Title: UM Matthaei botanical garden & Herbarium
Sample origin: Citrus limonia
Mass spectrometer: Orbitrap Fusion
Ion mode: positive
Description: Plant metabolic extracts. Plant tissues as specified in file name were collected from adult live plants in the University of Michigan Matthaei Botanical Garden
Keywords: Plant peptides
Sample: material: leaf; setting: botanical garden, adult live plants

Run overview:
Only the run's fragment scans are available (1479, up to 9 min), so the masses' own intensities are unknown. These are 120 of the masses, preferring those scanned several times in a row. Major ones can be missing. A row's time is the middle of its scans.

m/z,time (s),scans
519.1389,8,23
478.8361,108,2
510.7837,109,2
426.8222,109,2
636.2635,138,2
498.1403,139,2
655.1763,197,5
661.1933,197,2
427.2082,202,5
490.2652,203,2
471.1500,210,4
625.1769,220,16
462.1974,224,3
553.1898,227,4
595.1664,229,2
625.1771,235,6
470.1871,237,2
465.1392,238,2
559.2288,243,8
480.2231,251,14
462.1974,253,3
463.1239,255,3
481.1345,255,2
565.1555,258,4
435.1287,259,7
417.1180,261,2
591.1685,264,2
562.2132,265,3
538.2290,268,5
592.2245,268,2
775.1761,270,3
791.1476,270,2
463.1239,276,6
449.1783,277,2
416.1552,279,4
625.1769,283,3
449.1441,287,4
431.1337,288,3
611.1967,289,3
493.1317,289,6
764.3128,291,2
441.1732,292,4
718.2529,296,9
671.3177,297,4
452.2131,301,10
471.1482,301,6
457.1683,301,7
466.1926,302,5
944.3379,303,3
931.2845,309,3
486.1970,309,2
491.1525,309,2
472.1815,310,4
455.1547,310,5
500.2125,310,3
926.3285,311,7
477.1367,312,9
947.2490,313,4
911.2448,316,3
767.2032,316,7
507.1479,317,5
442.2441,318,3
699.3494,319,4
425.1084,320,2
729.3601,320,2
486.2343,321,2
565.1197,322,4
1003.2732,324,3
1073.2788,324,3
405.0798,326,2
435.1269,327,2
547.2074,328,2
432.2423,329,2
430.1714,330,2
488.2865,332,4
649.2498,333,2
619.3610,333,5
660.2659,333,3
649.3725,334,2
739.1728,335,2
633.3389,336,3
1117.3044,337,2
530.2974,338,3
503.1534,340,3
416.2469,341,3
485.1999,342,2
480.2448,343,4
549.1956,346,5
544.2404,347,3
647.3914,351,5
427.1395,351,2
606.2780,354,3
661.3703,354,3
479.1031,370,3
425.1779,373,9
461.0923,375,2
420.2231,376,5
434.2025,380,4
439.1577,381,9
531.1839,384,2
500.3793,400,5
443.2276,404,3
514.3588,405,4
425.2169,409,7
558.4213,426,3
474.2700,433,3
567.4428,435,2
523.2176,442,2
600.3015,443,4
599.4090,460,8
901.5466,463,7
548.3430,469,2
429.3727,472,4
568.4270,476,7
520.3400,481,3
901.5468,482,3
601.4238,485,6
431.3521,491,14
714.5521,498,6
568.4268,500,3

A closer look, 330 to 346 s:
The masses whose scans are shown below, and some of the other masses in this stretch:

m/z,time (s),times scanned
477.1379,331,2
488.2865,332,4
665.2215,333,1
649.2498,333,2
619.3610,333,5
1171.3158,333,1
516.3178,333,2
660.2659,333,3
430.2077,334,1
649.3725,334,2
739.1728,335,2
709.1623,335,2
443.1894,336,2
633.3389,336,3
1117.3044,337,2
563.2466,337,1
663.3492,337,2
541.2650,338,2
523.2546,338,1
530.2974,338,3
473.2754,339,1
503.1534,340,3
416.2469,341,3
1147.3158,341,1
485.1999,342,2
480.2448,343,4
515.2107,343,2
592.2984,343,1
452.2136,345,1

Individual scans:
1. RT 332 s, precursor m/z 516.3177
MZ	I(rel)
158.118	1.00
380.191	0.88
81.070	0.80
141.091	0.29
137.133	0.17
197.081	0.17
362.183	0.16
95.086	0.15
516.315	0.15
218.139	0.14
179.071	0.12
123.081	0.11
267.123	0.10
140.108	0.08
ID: Ion formula probably C26H46NO9+. This scan alone may not settle the call. Estimated probability 0.82.
Peaks: 81.070 = C6H9+; 95.086 = C7H11+; 123.081 = C8H11O+; 137.133 = C10H17+; 141.091 = C8H13O2+; 158.118 = C8H16NO2+; 179.071 = C10H11O3+; 197.081 = C10H13O4+; 218.139 = C10H20NO4+; 267.123 = C14H19O5+; 380.191 = C16H30NO9+; 516.315 = C26H46NO9+ (precursor)

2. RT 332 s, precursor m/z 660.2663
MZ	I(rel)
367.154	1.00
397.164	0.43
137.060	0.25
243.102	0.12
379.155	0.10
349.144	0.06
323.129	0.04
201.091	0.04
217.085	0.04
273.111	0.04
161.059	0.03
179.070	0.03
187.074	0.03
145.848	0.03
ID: Ion formula probably C33H42NO13+. Estimated probability 0.79.
Peaks: 137.060 = C8H9O2+; 243.102 = C15H15O3+; 323.129 = C20H19O4+; 349.144 = C22H21O4+; 367.154 = C22H23O5+; 379.155 = C23H23O5+; 397.164 = C23H25O6+

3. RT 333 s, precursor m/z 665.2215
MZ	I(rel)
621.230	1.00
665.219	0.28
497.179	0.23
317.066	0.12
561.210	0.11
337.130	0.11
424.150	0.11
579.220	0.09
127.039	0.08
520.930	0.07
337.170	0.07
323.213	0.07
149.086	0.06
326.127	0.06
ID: Ion formula probably C33H38NaO13+. This ion alone may not settle the call. Estimated probability 0.78.
Peaks: 127.039 = C6H7O3+; 317.066 = C16H13O7+; 424.150 = C22H25NaO7+•; 497.179 = C25H30NaO9+; 561.210 = C30H34NaO9+; 579.220 = C30H36NaO10+ (C3H2O3 lost); 621.230 = C32H38NaO11+ (CO2 lost); 665.219 = C33H38NaO13+ (precursor)

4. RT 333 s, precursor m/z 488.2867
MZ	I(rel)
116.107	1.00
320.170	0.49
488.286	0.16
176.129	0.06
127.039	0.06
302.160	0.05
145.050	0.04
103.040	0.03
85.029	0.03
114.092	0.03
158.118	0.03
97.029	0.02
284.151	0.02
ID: Ion formula probably C24H42NO9+. This scan alone may not settle the call. Estimated probability 0.82.
Peaks: 116.107 = C6H14NO+; 127.039 = C6H7O3+; 145.050 = C6H9O4+; 176.129 = C8H18NO3+; 302.160 = C14H24NO6+; 320.170 = C14H26NO7+; 488.286 = C24H42NO9+ (precursor)

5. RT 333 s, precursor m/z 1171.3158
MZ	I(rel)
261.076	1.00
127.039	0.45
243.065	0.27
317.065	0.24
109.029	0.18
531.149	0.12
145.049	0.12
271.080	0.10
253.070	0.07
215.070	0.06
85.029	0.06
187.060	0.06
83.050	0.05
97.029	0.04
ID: Low-mass fragments fit 127.039 C6H7O3+, 109.029 C6H5O2+, 85.029 C4H5O2+.

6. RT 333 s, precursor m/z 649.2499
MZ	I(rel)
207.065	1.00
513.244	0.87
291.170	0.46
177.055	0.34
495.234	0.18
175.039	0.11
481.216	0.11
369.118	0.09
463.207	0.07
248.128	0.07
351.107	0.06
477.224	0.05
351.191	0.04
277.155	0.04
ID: Likely formula C32H40O14 ([M+H]+, ion C32H41O14+).

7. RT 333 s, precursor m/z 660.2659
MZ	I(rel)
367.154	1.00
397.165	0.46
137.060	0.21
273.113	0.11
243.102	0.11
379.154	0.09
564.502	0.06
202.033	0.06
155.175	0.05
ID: Ion formula probably C33H42NO13+. Estimated probability 0.79.
Peaks: 137.060 = C8H9O2+; 243.102 = C15H15O3+; 273.113 = C16H17O4+; 367.154 = C22H23O5+; 379.154 = C23H23O5+; 397.165 = C23H25O6+

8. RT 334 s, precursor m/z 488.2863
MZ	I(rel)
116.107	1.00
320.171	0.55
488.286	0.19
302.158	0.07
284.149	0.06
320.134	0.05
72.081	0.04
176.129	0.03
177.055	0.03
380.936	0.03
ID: Likely formula C24H41NO9 ([M+H]+, ion C24H42NO9+). Estimated probability 0.71. Class: Carboxylic acids and derivatives. This scan alone may not settle the call.
Peaks: 72.081 = C4H10N+; 116.107 = C6H14NO+; 284.149 = C14H22NO5+; 320.134 = C13H22NO8+; 320.171 = C14H26NO7+; 488.286 = C24H42NO9+ (precursor)

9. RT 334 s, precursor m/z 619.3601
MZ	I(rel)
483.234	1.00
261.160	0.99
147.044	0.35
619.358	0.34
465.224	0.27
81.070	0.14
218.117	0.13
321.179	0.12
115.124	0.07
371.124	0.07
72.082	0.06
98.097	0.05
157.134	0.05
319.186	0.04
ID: Low-mass fragments fit 115.124 C6H15N2+, 81.070 C6H9+.

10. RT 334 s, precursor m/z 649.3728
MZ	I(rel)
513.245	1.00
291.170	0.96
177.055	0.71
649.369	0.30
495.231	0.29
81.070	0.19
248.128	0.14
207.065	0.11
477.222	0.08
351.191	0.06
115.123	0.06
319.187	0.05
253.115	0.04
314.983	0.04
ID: Low-mass fragments fit 115.123 C6H15N2+, 81.070 C6H9+.

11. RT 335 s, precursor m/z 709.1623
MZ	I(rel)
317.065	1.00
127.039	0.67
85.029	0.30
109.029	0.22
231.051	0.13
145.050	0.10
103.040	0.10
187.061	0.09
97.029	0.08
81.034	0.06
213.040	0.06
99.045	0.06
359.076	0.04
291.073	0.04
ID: Composition C31H33O19+; not identified further. Estimated probability 0.94.
Peaks: 81.034 = C5H5O+; 85.029 = C4H5O2+; 97.029 = C5H5O2+; 99.045 = C5H7O2+; 103.040 = C4H7O3+; 109.029 = C6H5O2+; 127.039 = C6H7O3+; 145.050 = C6H9O4+; 187.061 = C8H11O5+; 213.040 = C9H9O6+; 317.065 = C16H13O7+; 359.076 = C18H15O8+

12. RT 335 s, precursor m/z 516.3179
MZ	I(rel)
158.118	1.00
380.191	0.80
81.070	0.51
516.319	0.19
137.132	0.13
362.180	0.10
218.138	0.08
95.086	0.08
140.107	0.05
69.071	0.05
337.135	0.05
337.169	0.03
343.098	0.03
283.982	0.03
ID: Ion formula probably C26H46NO9+. This scan alone may not settle the call. Estimated probability 0.64.
Peaks: 69.071 = C5H9+; 81.070 = C6H9+; 95.086 = C7H11+; 137.132 = C10H17+; 158.118 = C8H16NO2+; 218.138 = C10H20NO4+; 380.191 = C16H30NO9+; 516.319 = C26H46NO9+ (precursor)

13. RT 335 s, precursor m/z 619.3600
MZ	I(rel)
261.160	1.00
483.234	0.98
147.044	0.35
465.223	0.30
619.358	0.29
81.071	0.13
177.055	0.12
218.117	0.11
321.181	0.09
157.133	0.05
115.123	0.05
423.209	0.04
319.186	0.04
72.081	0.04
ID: Formula candidates: C33H51N2O9+ 0.14.

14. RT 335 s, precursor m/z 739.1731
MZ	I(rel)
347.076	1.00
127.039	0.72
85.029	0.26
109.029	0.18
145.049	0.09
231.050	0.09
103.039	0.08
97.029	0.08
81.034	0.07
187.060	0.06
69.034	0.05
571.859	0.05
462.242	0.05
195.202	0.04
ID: Likely formula C32H34O20 ([M+H]+, ion C32H35O20+). Estimated probability 0.95.
Peaks: 69.034 = C4H5O+; 81.034 = C5H5O+; 85.029 = C4H5O2+; 97.029 = C5H5O2+; 103.039 = C4H7O3+; 109.029 = C6H5O2+; 127.039 = C6H7O3+; 145.049 = C6H9O4+; 187.060 = C8H11O5+; 231.050 = C9H11O7+; 347.076 = C17H15O8+

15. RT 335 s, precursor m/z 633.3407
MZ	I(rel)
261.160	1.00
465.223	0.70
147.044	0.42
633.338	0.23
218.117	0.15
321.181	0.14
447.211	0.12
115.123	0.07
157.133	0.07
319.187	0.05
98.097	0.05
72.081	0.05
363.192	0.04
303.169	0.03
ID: Ion formula probably C36H50NaO8+. This ion alone may not settle the call.

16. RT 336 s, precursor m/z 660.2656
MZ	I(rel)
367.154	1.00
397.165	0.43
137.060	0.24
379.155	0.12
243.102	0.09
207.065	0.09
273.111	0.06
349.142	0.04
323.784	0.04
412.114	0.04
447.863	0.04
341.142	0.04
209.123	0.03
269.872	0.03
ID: Ion formula probably C33H42NO13+. Estimated probability 0.79.
Peaks: 137.060 = C8H9O2+; 207.065 = C11H11O4+; 243.102 = C15H15O3+; 367.154 = C22H23O5+; 379.155 = C23H23O5+; 397.165 = C23H25O6+

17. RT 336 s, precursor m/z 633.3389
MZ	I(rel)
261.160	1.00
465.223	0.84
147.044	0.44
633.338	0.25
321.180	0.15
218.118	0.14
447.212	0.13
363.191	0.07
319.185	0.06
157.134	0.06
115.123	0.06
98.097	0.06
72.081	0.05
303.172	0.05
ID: Ion formula probably C36H50NaO8+. This ion alone may not settle the call.

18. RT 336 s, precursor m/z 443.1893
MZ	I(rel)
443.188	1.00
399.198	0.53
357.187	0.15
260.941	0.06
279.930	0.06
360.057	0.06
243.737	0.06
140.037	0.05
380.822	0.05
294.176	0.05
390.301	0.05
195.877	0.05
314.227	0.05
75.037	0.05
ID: Likely formula C19H32O10 ([M+Na]+, ion C19H32NaO10+). This scan alone may not settle the call. Estimated probability 0.92.
Peaks: 399.198 = C18H32NaO8+ (CO2 lost); 443.188 = C19H32NaO10+ (precursor)

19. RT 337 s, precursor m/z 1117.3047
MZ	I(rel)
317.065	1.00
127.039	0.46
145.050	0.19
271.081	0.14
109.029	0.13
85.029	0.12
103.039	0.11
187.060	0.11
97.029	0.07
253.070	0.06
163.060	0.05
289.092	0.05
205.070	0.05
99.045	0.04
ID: Low-mass fragments fit 163.060 C6H11O5+, 145.050 C6H9O4+, 127.039 C6H7O3+, 109.029 C6H5O2+, 103.039 C4H7O3+, 97.029 C5H5O2+, 85.029 C4H5O2+.

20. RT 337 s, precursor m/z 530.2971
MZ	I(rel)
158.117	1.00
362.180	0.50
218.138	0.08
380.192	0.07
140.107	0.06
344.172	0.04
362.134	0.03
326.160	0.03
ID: Ion formula probably C26H44NO10+. This scan alone may not settle the call. Estimated probability 0.82.
Peaks: 158.117 = C8H16NO2+; 218.138 = C10H20NO4+; 344.172 = C16H26NO7+; 362.180 = C16H28NO8+; 380.192 = C16H30NO9+

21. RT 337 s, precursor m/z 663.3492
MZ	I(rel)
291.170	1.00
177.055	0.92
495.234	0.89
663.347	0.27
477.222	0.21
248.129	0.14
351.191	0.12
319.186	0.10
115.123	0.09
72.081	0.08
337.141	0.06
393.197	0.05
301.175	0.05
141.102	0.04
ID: Ion formula probably C34H51N2O11+. Estimated probability 0.76.
Peaks: 72.081 = C4H10N+; 115.123 = C6H15N2+; 141.102 = C7H13N2O+; 177.055 = C10H9O3+; 248.129 = C14H18NO3+; 291.170 = C16H23N2O3+; 351.191 = C18H27N2O5+; 477.222 = C24H33N2O8+; 495.234 = C24H35N2O9+; 663.347 = C34H51N2O11+ (precursor)

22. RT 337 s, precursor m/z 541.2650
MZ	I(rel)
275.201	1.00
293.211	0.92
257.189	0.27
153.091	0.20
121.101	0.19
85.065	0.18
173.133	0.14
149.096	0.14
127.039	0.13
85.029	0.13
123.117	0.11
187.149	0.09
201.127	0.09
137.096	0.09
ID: Likely formula C27H40O11 ([M+H]+, ion C27H41O11+). Estimated probability 0.77.
Peaks: 85.029 = C4H5O2+; 85.065 = C5H9O+; 121.101 = C9H13+; 123.117 = C9H15+; 127.039 = C6H7O3+; 137.096 = C9H13O+; 149.096 = C10H13O+; 153.091 = C9H13O2+; 173.133 = C13H17+; 187.149 = C14H19+; 201.127 = C14H17O+; 275.201 = C18H27O2+; 293.211 = C18H29O3+

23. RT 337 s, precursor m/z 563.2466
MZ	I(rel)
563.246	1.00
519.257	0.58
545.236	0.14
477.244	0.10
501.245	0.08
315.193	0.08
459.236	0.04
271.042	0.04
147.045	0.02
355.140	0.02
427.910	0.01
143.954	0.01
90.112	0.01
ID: Appears at about the same time as scan 22, and the two masses fit one molecule, C27H40O11, as [M+H]+ there and [M+Na]+ here. The ion is then C27H40NaO11+.
Peaks: 271.042 = C9H12NaO8+; 315.193 = C18H28NaO3+; 459.236 = C24H36NaO7+; 519.257 = C26H40NaO9+ (CO2 lost); 545.236 = C27H38NaO10+ (H2O lost); 563.246 = C27H40NaO11+ (precursor)

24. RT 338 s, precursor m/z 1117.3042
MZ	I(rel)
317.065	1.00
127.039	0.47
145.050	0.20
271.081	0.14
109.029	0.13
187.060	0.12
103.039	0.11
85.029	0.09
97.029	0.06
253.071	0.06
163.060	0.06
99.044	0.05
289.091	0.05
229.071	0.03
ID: Low-mass fragments fit 145.050 C6H9O4+, 127.039 C6H7O3+, 109.029 C6H5O2+, 103.039 C4H7O3+, 99.044 C5H7O2+, 97.029 C5H5O2+, 85.029 C4H5O2+.

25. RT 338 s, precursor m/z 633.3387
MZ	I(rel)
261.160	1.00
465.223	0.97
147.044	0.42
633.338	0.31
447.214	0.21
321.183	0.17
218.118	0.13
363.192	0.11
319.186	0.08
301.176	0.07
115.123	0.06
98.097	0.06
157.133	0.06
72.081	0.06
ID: Ion formula probably C36H50NaO8+. This ion alone may not settle the call.

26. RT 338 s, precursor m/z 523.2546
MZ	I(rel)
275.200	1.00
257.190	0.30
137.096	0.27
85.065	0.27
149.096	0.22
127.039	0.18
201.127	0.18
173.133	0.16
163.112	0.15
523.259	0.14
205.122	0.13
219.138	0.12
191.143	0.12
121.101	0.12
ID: Elutes with scan 22, and the two masses fit one molecule, C27H40O11, as [M+H]+ there and [M+H-H2O]+ here. The ion is then C27H39O10+.
Peaks: 85.065 = C5H9O+; 121.101 = C9H13+; 127.039 = C6H7O3+; 137.096 = C9H13O+; 149.096 = C10H13O+; 163.112 = C11H15O+; 173.133 = C13H17+; 191.143 = C13H19O+; 201.127 = C14H17O+; 205.122 = C13H17O2+; 219.138 = C14H19O2+; 257.190 = C18H25O+; 275.200 = C18H27O2+; 523.259 = C27H39O10+ (precursor)

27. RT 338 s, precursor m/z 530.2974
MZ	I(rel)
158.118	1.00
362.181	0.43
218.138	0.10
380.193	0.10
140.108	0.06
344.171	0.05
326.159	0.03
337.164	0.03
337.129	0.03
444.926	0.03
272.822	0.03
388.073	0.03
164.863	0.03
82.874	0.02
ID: Ion formula probably C26H44NO10+. This scan alone may not settle the call. Estimated probability 0.87.
Peaks: 158.118 = C8H16NO2+; 218.138 = C10H20NO4+; 344.171 = C16H26NO7+; 362.181 = C16H28NO8+; 380.193 = C16H30NO9+

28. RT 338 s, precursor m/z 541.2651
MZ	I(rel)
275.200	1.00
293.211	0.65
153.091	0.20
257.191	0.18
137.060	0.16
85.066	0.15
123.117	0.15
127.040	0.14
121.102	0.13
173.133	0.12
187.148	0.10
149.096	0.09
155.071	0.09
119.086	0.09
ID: Likely formula C27H40O11 ([M+H]+, ion C27H41O11+). Estimated probability 0.73.
Peaks: 85.066 = C5H9O+; 119.086 = C9H11+; 121.102 = C9H13+; 123.117 = C9H15+; 127.040 = C6H7O3+; 137.060 = C8H9O2+; 149.096 = C10H13O+; 153.091 = C9H13O2+; 155.071 = C8H11O3+; 173.133 = C13H17+; 187.148 = C14H19+; 257.191 = C18H25O+; 275.200 = C18H27O2+; 293.211 = C18H29O3+

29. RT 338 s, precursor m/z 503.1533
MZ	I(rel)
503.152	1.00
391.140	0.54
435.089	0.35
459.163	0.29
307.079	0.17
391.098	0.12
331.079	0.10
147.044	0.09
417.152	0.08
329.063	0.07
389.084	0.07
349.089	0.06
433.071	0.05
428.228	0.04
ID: Likely formula C23H28O11 ([M+Na]+, ion C23H28NaO11+). Estimated probability 0.90.
Peaks: 147.044 = C9H7O2+; 307.079 = C13H16NaO7+; 329.063 = C15H14NaO7+; 331.079 = C15H16NaO7+; 389.084 = C17H18NaO9+; 391.140 = C20H23O8+; 417.152 = C20H26NaO8+ (C3H2O3 lost); 435.089 = C18H20NaO11+ (C5H8 lost); 459.163 = C22H28NaO9+ (CO2 lost); 503.152 = C23H28NaO11+ (precursor)

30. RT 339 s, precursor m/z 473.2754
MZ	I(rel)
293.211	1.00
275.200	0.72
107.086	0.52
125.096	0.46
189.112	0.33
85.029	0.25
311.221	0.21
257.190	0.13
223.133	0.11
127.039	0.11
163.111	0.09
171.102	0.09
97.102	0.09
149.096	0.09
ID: Losses from the precursor: C6H12O6 to 293.211. Formula candidates: C24H41O9+ 0.59. Under C24H41O9+: fragments: 311.221 C18H31O4+, 293.211 C18H29O3+, 275.200 C18H27O2+, 257.190 C18H25O+, 223.133 C13H19O3+, 189.112 C9H17O4+, 171.102 C9H15O3+, 163.111 C11H15O+, 149.096 C10H13O+, 127.039 C6H7O3+, 125.096 C8H13O+, 107.086 C8H11+, 97.102 C7H13+, 85.029 C4H5O2+. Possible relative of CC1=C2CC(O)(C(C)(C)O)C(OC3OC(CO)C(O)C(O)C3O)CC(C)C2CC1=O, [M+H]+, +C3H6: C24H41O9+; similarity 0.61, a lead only.

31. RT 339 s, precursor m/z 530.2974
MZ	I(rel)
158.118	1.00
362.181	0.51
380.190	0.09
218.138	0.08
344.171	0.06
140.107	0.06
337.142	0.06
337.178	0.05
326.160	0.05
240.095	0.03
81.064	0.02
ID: Composition C26H44NO10+; not identified further. This scan alone may not settle the call. Estimated probability 0.93.
Peaks: 158.118 = C8H16NO2+; 218.138 = C10H20NO4+; 326.160 = C16H24NO6+; 344.171 = C16H26NO7+; 362.181 = C16H28NO8+

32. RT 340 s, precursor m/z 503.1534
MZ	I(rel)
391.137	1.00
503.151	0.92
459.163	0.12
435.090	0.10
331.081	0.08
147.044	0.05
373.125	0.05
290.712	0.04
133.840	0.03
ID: Likely formula C23H28O11 ([M+Na]+, ion C23H28NaO11+). This scan alone may not settle the call. Estimated probability 0.85.
Peaks: 147.044 = C9H7O2+; 331.081 = C17H15O7+; 373.125 = C18H22NaO7+; 391.137 = C18H24NaO8+; 435.090 = C18H20NaO11+ (C5H8 lost); 459.163 = C22H28NaO9+ (CO2 lost); 503.151 = C23H28NaO11+ (precursor)

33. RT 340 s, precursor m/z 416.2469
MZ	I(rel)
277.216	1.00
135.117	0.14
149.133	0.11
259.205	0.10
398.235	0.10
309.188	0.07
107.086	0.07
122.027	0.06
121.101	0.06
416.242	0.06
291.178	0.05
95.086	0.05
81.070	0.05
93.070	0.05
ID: Composition C21H38NO5S+; not identified further. Estimated probability 1.00.
Peaks: 81.070 = C6H9+; 93.070 = C7H9+; 95.086 = C7H11+; 107.086 = C8H11+; 121.101 = C9H13+; 122.027 = C3H8NO2S+; 135.117 = C10H15+; 149.133 = C11H17+; 259.205 = C18H27O+; 277.216 = C18H29O2+; 291.178 = C18H27OS+; 309.188 = C18H29O2S+; 398.235 = C21H36NO4S+ (H2O lost)

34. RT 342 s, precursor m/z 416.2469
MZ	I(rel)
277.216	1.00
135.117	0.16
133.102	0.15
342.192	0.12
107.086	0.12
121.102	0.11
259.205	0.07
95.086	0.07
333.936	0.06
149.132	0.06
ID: Ion formula probably C21H38NO5S+. Estimated probability 0.59.
Peaks: 95.086 = C7H11+; 107.086 = C8H11+; 121.102 = C9H13+; 133.102 = C10H13+; 135.117 = C10H15+; 149.132 = C11H17+; 259.205 = C18H27O+; 277.216 = C18H29O2+

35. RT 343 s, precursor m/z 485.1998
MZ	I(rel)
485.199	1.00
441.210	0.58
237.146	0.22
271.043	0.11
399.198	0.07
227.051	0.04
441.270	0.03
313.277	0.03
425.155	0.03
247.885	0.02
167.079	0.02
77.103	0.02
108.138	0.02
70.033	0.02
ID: Likely formula C21H34O11 ([M+Na]+, ion C21H34NaO11+). Estimated probability 0.96.
Peaks: 237.146 = C12H22NaO3+; 271.043 = C9H12NaO8+; 399.198 = C18H32NaO8+ (C3H2O3 lost); 441.210 = C20H34NaO9+ (CO2 lost); 485.199 = C21H34NaO11+ (precursor)

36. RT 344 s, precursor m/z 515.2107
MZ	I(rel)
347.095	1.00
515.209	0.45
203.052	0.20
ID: Ion formula probably C22H36NaO12+. Estimated probability 0.84.
Peaks: 203.052 = C6H12NaO6+; 347.095 = C12H20NaO10+; 515.209 = C22H36NaO12+ (precursor)

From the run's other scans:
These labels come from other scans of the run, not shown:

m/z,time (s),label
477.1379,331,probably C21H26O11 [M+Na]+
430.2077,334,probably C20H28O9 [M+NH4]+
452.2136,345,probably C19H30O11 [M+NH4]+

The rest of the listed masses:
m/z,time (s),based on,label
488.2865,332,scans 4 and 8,probably C24H41NO9 [M+H]+
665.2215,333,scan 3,tentatively C33H38NaO13+
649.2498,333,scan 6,probably C32H40O14 [M+H]+
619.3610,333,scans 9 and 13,unassigned
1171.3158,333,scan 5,unassigned
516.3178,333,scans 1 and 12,tentatively C26H46NO9+
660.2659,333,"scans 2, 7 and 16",tentatively C33H42NO13+
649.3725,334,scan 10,unassigned
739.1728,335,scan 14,probably C32H34O20 [M+H]+
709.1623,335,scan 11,C31H33O19+
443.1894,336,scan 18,probably C19H32O10 [M+Na]+
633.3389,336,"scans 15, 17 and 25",tentatively C36H50NaO8+
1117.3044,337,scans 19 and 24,unassigned
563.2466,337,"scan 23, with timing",probably [M+Na]+ of the molecule that gives 541.2650 (C27H40O11)
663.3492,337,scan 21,tentatively C34H51N2O11+
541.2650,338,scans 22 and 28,probably C27H40O11 [M+H]+
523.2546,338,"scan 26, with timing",probably [M+H-H2O]+ of the molecule that gives 541.2650 (C27H40O11)
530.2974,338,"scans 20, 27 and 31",tentatively C26H44NO10+
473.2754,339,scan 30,unassigned
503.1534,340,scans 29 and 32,probably C23H28O11 [M+Na]+
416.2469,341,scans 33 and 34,C21H38NO5S+
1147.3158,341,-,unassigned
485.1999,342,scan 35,probably C21H34O11 [M+Na]+
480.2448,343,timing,probably [M+NH4]+ of the molecule that gives 485.1999 (C21H34O11)
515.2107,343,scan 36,tentatively C22H36NaO12+
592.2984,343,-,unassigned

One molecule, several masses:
- At 338 s, 3 masses probably come from one molecule, C27H40O11: 541.2650 [M+H]+, 563.2466 [M+Na]+ and 523.2546 [M+H-H2O]+.
- At 342 s, 2 masses probably come from one molecule, C21H34O11: 485.1999 [M+Na]+ and 480.2448 [M+NH4]+.